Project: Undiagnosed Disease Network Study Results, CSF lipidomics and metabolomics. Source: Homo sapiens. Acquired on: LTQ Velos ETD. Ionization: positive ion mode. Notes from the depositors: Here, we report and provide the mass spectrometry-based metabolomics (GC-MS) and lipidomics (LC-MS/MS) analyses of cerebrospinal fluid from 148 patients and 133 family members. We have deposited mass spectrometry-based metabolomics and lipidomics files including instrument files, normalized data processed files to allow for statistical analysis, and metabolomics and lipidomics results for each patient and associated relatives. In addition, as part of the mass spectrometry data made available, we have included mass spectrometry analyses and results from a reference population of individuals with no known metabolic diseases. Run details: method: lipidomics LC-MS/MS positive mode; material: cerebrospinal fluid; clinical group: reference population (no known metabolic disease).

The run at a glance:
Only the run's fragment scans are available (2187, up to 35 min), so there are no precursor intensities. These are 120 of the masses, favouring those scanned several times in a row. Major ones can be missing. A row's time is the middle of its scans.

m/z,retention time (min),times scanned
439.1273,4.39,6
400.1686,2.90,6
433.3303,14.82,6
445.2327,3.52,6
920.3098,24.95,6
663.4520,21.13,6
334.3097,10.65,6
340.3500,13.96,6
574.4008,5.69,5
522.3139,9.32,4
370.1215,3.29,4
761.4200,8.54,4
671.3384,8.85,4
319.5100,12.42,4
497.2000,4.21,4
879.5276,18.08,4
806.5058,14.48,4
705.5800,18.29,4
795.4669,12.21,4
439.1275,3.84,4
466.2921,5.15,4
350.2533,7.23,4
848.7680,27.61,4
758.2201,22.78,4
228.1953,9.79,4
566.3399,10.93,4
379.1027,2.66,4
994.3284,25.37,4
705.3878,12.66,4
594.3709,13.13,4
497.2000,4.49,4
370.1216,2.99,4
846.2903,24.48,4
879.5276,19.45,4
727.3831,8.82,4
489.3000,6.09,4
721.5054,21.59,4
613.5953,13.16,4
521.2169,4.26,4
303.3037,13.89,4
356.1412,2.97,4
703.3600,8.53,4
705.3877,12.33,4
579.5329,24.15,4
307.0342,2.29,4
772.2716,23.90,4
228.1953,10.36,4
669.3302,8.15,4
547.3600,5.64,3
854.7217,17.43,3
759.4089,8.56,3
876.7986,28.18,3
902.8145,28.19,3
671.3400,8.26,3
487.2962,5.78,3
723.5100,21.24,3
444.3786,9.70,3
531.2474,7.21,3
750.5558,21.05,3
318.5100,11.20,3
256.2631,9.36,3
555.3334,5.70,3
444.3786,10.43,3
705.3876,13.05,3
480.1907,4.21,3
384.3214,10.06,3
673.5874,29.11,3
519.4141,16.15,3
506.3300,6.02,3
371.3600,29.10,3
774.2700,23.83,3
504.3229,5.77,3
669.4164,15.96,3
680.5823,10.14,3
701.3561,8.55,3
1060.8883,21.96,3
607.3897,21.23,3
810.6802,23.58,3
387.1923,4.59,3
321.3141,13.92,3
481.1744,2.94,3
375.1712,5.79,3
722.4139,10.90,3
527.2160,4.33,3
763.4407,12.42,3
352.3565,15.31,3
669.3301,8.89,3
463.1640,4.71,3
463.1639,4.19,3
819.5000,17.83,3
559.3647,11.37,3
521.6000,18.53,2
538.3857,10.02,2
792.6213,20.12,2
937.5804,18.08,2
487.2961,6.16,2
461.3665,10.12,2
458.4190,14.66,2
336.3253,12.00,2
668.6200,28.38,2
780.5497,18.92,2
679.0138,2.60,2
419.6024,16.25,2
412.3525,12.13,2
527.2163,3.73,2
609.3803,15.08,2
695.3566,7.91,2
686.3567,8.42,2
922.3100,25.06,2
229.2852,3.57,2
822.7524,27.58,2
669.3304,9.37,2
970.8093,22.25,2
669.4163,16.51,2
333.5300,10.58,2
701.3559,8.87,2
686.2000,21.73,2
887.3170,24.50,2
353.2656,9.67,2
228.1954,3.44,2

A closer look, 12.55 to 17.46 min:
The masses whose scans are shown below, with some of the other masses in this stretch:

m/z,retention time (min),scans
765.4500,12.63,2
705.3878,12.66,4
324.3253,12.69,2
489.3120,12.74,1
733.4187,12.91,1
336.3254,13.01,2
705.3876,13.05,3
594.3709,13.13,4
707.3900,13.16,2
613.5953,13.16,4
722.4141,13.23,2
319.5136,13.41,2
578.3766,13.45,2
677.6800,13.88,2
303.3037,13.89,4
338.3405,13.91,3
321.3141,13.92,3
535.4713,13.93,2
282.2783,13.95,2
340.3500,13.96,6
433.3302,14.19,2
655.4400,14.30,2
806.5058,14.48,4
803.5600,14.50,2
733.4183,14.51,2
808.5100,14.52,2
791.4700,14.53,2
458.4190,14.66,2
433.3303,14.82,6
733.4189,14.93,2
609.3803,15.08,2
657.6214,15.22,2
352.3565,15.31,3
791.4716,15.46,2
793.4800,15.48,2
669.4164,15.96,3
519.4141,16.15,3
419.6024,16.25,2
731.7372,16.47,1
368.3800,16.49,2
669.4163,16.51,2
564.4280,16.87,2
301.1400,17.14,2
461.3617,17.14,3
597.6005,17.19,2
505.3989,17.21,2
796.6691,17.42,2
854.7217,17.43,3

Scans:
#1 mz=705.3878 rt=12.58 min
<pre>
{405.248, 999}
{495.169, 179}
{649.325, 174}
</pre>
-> Neutral losses: C4H8 to 649.325. Tentative formulas, best first: C31H61O17+ 0.17.

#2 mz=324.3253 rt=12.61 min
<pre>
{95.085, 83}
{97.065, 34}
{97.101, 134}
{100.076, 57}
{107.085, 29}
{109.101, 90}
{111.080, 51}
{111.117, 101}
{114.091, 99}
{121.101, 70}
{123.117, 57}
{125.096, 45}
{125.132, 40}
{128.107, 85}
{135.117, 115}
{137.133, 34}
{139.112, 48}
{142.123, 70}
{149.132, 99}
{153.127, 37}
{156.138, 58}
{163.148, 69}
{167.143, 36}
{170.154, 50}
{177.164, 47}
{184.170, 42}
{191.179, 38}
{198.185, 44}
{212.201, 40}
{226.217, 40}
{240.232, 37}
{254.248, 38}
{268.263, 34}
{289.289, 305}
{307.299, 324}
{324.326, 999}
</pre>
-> C21H42NO+; most likely C21H41NO as [M+H]+. No structure assigned.
Assigned peaks:
324.326: C21H42NO+ precursor
307.299: C21H39O+ (loss of NH3)
289.289: C21H37+ (loss of H2O + NH3)
268.263: C17H34NO+ (loss of C4H8)
254.248: C16H32NO+ (loss of C5H10)
240.232: C15H30NO+ (loss of C6H12)
226.217: C14H28NO+ (loss of C7H14)
212.201: C13H26NO+ (loss of C8H16)
198.185: C12H24NO+ (loss of C9H18)
184.170: C11H22NO+ (loss of C10H20)
177.164: C13H21+
170.154: C10H20NO+ (loss of C11H22)
167.143: C11H19O+ (loss of C10H23N)
163.148: C12H19+
156.138: C9H18NO+ (loss of C12H24)
153.127: C10H17O+ (loss of C11H25N)
149.132: C11H17+
142.123: C8H16NO+ (loss of C13H26)
139.112: C9H15O+ (loss of C12H27N)
137.133: C10H17+ (loss of C11H25NO)
135.117: C10H15+
128.107: C7H14NO+ (loss of C14H28)
125.132: C9H17+ (loss of C12H25NO)
125.096: C8H13O+ (loss of C13H29N)
123.117: C9H15+
121.101: C9H13+
114.091: C6H12NO+
111.117: C8H15+
111.080: C7H11O+
109.101: C8H13+
107.085: C8H11+
100.076: C5H10NO+
97.101: C7H13+
97.065: C6H9O+
95.085: C7H11+

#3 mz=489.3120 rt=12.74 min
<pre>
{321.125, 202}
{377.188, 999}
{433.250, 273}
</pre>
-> C29H46O4P+; most likely C29H45O4P as [M+H]+. No structure assigned.
Assigned peaks:
433.250: C25H38O4P+ (loss of C4H8)
377.188: C21H30O4P+ (loss of C8H16)
321.125: C17H22O4P+ (loss of C12H24)
Candidates for C29H45O4P [M+H]+, with the chance of each:
bis(2,4-ditert-butylphenyl) methyl phosphate, COP(=O)(Oc1ccc(C(C)(C)C)cc1C(C)(C)C)Oc1ccc(C(C)(C)C)cc1C(C)(C)C, p=37%
something else, p=63%

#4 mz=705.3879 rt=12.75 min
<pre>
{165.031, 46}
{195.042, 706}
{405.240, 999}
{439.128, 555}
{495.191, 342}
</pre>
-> Tentative formulas, best first: C35H63O10P2+ 0.12.

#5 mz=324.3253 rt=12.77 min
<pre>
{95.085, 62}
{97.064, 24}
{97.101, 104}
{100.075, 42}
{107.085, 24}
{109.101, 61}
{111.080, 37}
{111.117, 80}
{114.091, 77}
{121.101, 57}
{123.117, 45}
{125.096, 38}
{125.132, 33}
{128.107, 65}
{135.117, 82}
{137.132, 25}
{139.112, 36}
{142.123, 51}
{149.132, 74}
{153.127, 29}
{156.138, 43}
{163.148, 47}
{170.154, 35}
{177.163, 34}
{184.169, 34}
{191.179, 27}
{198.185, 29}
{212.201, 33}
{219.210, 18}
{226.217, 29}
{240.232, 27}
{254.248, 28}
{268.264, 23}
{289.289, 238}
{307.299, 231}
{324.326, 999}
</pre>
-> C21H42NO+; most likely C21H41NO as [M+H]+. No structure assigned. Likely class: Fatty Acyls.
Assigned peaks:
324.326: C21H42NO+ precursor
307.299: C21H39O+ (loss of NH3)
289.289: C21H37+ (loss of H2O + NH3)
268.264: C17H34NO+ (loss of C4H8)
254.248: C16H32NO+ (loss of C5H10)
240.232: C15H30NO+ (loss of C6H12)
226.217: C14H28NO+ (loss of C7H14)
212.201: C13H26NO+ (loss of C8H16)
198.185: C12H24NO+ (loss of C9H18)
184.169: C11H22NO+ (loss of C10H20)
177.163: C13H21+
170.154: C10H20NO+ (loss of C11H22)
163.148: C12H19+
156.138: C9H18NO+ (loss of C12H24)
153.127: C10H17O+ (loss of C11H25N)
149.132: C11H17+
142.123: C8H16NO+ (loss of C13H26)
139.112: C9H15O+ (loss of C12H27N)
137.132: C10H17+ (loss of C11H25NO)
135.117: C10H15+
128.107: C7H14NO+ (loss of C14H28)
125.132: C9H17+ (loss of C12H25NO)
125.096: C8H13O+ (loss of C13H29N)
123.117: C9H15+
121.101: C9H13+
114.091: C6H12NO+
111.117: C8H15+
111.080: C7H11O+
109.101: C8H13+
107.085: C8H11+
100.075: C5H10NO+
97.101: C7H13+
97.064: C6H9O+
95.085: C7H11+

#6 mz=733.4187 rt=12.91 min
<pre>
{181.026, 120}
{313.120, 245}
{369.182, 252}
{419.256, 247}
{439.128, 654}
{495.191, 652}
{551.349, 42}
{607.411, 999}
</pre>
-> Tentative formulas, best first: C37H67O10P2+ 0.36.

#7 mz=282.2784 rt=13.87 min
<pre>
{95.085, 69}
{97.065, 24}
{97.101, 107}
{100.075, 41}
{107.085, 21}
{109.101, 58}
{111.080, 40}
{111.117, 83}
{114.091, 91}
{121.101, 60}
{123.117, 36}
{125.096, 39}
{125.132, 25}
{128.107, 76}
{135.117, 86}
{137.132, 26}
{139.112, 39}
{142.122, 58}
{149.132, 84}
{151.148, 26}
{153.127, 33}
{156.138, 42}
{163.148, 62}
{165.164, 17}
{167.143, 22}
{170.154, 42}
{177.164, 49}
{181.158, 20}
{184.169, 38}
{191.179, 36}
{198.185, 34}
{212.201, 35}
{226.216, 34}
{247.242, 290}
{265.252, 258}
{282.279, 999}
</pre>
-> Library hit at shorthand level: FA 18:1 amide | C18H35NO | [M+H]+. Double-bond position and branching are not determined.
Assigned peaks:
282.279: C18H36NO+ precursor
265.252: C18H33O+ (loss of NH3)
247.242: C18H31+ (loss of H2O + NH3)
226.216: C14H28NO+ (loss of C4H8)
212.201: C13H26NO+ (loss of C5H10)
198.185: C12H24NO+ (loss of C6H12)
184.169: C11H22NO+ (loss of C7H14)
181.158: C12H21O+ (loss of C6H15N)
170.154: C10H20NO+ (loss of C8H16)
167.143: C11H19O+ (loss of C7H17N)
165.164: C12H21+ (loss of C6H15NO)
156.138: C9H18NO+ (loss of C9H18)
153.127: C10H17O+ (loss of C8H19N)
151.148: C11H19+ (loss of C7H17NO)
149.132: C11H17+
142.122: C8H16NO+ (loss of C10H20)
139.112: C9H15O+ (loss of C9H21N)
137.132: C10H17+ (loss of C8H19NO)
135.117: C10H15+
128.107: C7H14NO+ (loss of C11H22)
125.132: C9H17+ (loss of C9H19NO)
125.096: C8H13O+ (loss of C10H23N)
123.117: C9H15+ (loss of C9H21NO)
121.101: C9H13+
114.091: C6H12NO+ (loss of C12H24)
111.117: C8H15+ (loss of C10H21NO)
111.080: C7H11O+ (loss of C11H25N)
109.101: C8H13+ (loss of C10H23NO)
107.085: C8H11+
100.075: C5H10NO+ (loss of C13H26)
97.101: C7H13+ (loss of C11H23NO)
97.065: C6H9O+ (loss of C12H27N)
95.085: C7H11+ (loss of C11H25NO)

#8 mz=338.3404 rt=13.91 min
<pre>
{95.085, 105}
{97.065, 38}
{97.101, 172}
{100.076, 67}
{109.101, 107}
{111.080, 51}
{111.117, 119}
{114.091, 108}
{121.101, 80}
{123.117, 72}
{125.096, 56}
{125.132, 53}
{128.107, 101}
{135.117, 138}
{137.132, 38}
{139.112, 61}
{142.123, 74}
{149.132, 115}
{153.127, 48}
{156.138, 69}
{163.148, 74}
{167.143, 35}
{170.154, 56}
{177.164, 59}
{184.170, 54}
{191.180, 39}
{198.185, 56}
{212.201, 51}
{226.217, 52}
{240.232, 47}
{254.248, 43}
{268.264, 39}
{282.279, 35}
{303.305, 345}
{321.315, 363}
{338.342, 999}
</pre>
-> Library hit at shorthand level: FA 22:1 amide | C22H43NO | [M+H]+.
Assigned peaks:
338.342: C22H44NO+ precursor
321.315: C22H41O+ (loss of NH3)
303.305: C22H39+ (loss of H2O + NH3)
282.279: C18H36NO+ (loss of C4H8)
268.264: C17H34NO+ (loss of C5H10)
254.248: C16H32NO+ (loss of C6H12)
240.232: C15H30NO+ (loss of C7H14)
226.217: C14H28NO+ (loss of C8H16)
212.201: C13H26NO+ (loss of C9H18)
198.185: C12H24NO+ (loss of C10H20)
184.170: C11H22NO+ (loss of C11H22)
177.164: C13H21+
170.154: C10H20NO+ (loss of C12H24)
167.143: C11H19O+ (loss of C11H25N)
163.148: C12H19+
156.138: C9H18NO+ (loss of C13H26)
153.127: C10H17O+ (loss of C12H27N)
149.132: C11H17+
142.123: C8H16NO+ (loss of C14H28)
139.112: C9H15O+ (loss of C13H29N)
137.132: C10H17+
135.117: C10H15+
128.107: C7H14NO+
125.132: C9H17+
123.117: C9H15+
121.101: C9H13+
114.091: C6H12NO+
111.117: C8H15+
109.101: C8H13+
97.101: C7H13+

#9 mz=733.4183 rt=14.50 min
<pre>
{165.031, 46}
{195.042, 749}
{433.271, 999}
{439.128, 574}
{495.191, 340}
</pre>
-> Tentative formulas, best first: C37H67O10P2+ 0.35; C42H63NaO7P+ 0.10.

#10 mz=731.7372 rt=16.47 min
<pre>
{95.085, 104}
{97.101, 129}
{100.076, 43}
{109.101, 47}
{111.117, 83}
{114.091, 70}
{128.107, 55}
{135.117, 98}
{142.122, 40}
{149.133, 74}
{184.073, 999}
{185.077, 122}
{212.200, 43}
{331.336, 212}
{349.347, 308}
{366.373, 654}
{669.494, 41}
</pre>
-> The ion at 366.373 would be the monomer if this is a proton-bound dimer. Fragments with one fitting formula: 135.117 C10H15+, 128.107 C7H14NO+, 114.091 C6H12NO+, 111.117 C8H15+, 97.101 C7H13+, 95.085 C7H11+.

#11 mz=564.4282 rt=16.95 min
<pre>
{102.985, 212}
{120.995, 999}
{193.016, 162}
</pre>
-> C30H62NO6S+; most likely C30H58O6S as [M+NH4]+. No structure assigned.
Assigned peaks:
193.016: C6H9O5S+
120.995: C3H5O3S+
102.985: C3H3O2S+
Candidates for C30H58O6S [M+NH4]+, with the chance of each:
Propanoic acid, 3,3'-sulfonylbis-, didodecyl ester, CCCCCCCCCCCCOC(=O)CCS(=O)(=O)CCC(=O)OCCCCCCCCCCCC, p=46%
something else, p=54%

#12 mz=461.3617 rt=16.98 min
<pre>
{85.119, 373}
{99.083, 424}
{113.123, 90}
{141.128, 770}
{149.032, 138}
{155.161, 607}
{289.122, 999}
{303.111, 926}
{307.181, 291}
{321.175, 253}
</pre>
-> Best ion formula, uncertain: C29H49O4+. This scan alone may not settle the call. Much of the strong signal is not assigned to this ion.

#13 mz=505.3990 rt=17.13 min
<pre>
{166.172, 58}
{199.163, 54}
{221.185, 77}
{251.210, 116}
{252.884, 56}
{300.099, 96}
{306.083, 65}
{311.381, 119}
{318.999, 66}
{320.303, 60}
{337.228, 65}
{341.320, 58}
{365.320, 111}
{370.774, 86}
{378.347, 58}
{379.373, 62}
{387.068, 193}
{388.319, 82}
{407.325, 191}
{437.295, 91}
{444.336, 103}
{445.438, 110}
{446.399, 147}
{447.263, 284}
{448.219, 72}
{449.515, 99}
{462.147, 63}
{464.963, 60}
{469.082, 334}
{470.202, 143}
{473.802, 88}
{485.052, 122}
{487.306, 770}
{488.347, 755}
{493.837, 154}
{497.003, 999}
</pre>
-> Best ion formula, uncertain: C30H53N2O4+. This scan alone may not settle the call. Much of the strong signal is not assigned to this ion.

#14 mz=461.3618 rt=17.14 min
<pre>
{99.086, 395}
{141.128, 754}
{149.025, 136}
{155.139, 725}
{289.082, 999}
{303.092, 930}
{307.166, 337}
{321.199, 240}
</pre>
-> Best ion formula, uncertain: C29H49O4+. This scan alone may not settle the call. Much of the strong signal is not assigned to this ion.

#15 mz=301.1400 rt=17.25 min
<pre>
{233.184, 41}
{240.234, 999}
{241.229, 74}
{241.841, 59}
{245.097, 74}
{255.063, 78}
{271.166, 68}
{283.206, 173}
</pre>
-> Ion formula C16H22NaO4+; adduct and structure open. Another ion of the same compound would help confirm this.

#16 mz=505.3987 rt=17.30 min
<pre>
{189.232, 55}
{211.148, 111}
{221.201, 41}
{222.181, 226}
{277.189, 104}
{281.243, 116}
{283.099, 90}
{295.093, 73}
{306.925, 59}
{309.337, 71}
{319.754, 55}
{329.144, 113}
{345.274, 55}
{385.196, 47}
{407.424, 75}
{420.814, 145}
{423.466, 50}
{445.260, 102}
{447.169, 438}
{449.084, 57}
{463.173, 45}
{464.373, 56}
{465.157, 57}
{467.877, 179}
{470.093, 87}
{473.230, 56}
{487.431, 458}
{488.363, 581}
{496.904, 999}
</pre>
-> Best ion formula, uncertain: C30H53N2O4+. This scan alone may not settle the call. Much of the strong signal is not assigned to this ion.

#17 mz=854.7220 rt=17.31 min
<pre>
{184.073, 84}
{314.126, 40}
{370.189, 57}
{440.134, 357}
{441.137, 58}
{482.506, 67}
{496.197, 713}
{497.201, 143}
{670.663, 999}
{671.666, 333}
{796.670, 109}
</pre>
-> Best ion formula, uncertain: C54H96NO6+. This scan alone may not settle the call.

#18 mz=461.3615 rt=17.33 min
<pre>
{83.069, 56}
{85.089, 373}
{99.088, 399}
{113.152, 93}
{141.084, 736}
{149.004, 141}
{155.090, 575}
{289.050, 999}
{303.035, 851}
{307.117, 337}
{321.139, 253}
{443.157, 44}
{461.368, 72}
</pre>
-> Ion formula C29H49O4+; adduct and structure open. This scan alone may not settle the call. Much of the strong signal is not assigned to this ion.

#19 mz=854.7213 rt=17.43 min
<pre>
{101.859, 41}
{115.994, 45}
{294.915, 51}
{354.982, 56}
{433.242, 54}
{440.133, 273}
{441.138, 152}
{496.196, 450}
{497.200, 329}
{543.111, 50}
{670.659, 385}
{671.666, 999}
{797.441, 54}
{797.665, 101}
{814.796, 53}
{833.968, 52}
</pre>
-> Best ion formula, uncertain: C54H96NO6+. This scan alone may not settle the call.

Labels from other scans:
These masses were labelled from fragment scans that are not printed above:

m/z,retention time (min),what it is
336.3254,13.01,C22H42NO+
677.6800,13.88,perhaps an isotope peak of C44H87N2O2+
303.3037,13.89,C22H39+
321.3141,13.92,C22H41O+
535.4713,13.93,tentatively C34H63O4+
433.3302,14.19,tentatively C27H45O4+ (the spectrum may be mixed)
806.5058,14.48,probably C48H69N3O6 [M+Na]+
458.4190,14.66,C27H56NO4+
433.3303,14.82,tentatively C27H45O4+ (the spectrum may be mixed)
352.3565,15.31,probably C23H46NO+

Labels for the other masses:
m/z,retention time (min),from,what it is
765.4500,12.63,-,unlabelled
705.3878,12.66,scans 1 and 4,unlabelled
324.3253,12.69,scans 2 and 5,probably C21H41NO [M+H]+
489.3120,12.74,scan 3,probably C29H45O4P [M+H]+
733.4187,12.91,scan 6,unlabelled
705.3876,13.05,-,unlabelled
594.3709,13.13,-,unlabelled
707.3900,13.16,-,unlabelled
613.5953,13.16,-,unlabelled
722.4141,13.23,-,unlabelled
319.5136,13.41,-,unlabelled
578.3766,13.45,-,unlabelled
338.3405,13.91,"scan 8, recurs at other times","putatively FA 22:1 amide, C22H43NO [M+H]+, usually a lab contaminant (perhaps background, or a peak's tail)"
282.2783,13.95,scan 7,"putatively FA 18:1 amide, C18H35NO [M+H]+, usually a lab contaminant"
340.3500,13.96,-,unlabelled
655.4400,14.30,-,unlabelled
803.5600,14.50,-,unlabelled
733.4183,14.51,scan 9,unlabelled
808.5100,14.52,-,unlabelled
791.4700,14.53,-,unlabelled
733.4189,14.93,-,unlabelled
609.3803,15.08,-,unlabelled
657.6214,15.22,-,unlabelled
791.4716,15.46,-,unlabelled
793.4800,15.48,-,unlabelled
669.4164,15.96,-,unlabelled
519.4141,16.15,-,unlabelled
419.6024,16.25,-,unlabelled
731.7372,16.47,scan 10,unlabelled
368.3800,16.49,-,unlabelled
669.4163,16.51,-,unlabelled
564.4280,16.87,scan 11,probably C30H58O6S [M+NH4]+
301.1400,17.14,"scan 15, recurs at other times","probably C16H22NaO4+ (perhaps background, or a peak's tail)"
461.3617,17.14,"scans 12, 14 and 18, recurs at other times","tentatively C29H49O4+ (the spectrum may be mixed) (perhaps background, or a peak's tail)"
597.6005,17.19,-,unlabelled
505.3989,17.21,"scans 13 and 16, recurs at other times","tentatively C30H53N2O4+ (the spectrum may be mixed) (perhaps background, or a peak's tail)"
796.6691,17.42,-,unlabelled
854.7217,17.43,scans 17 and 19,tentatively C54H96NO6+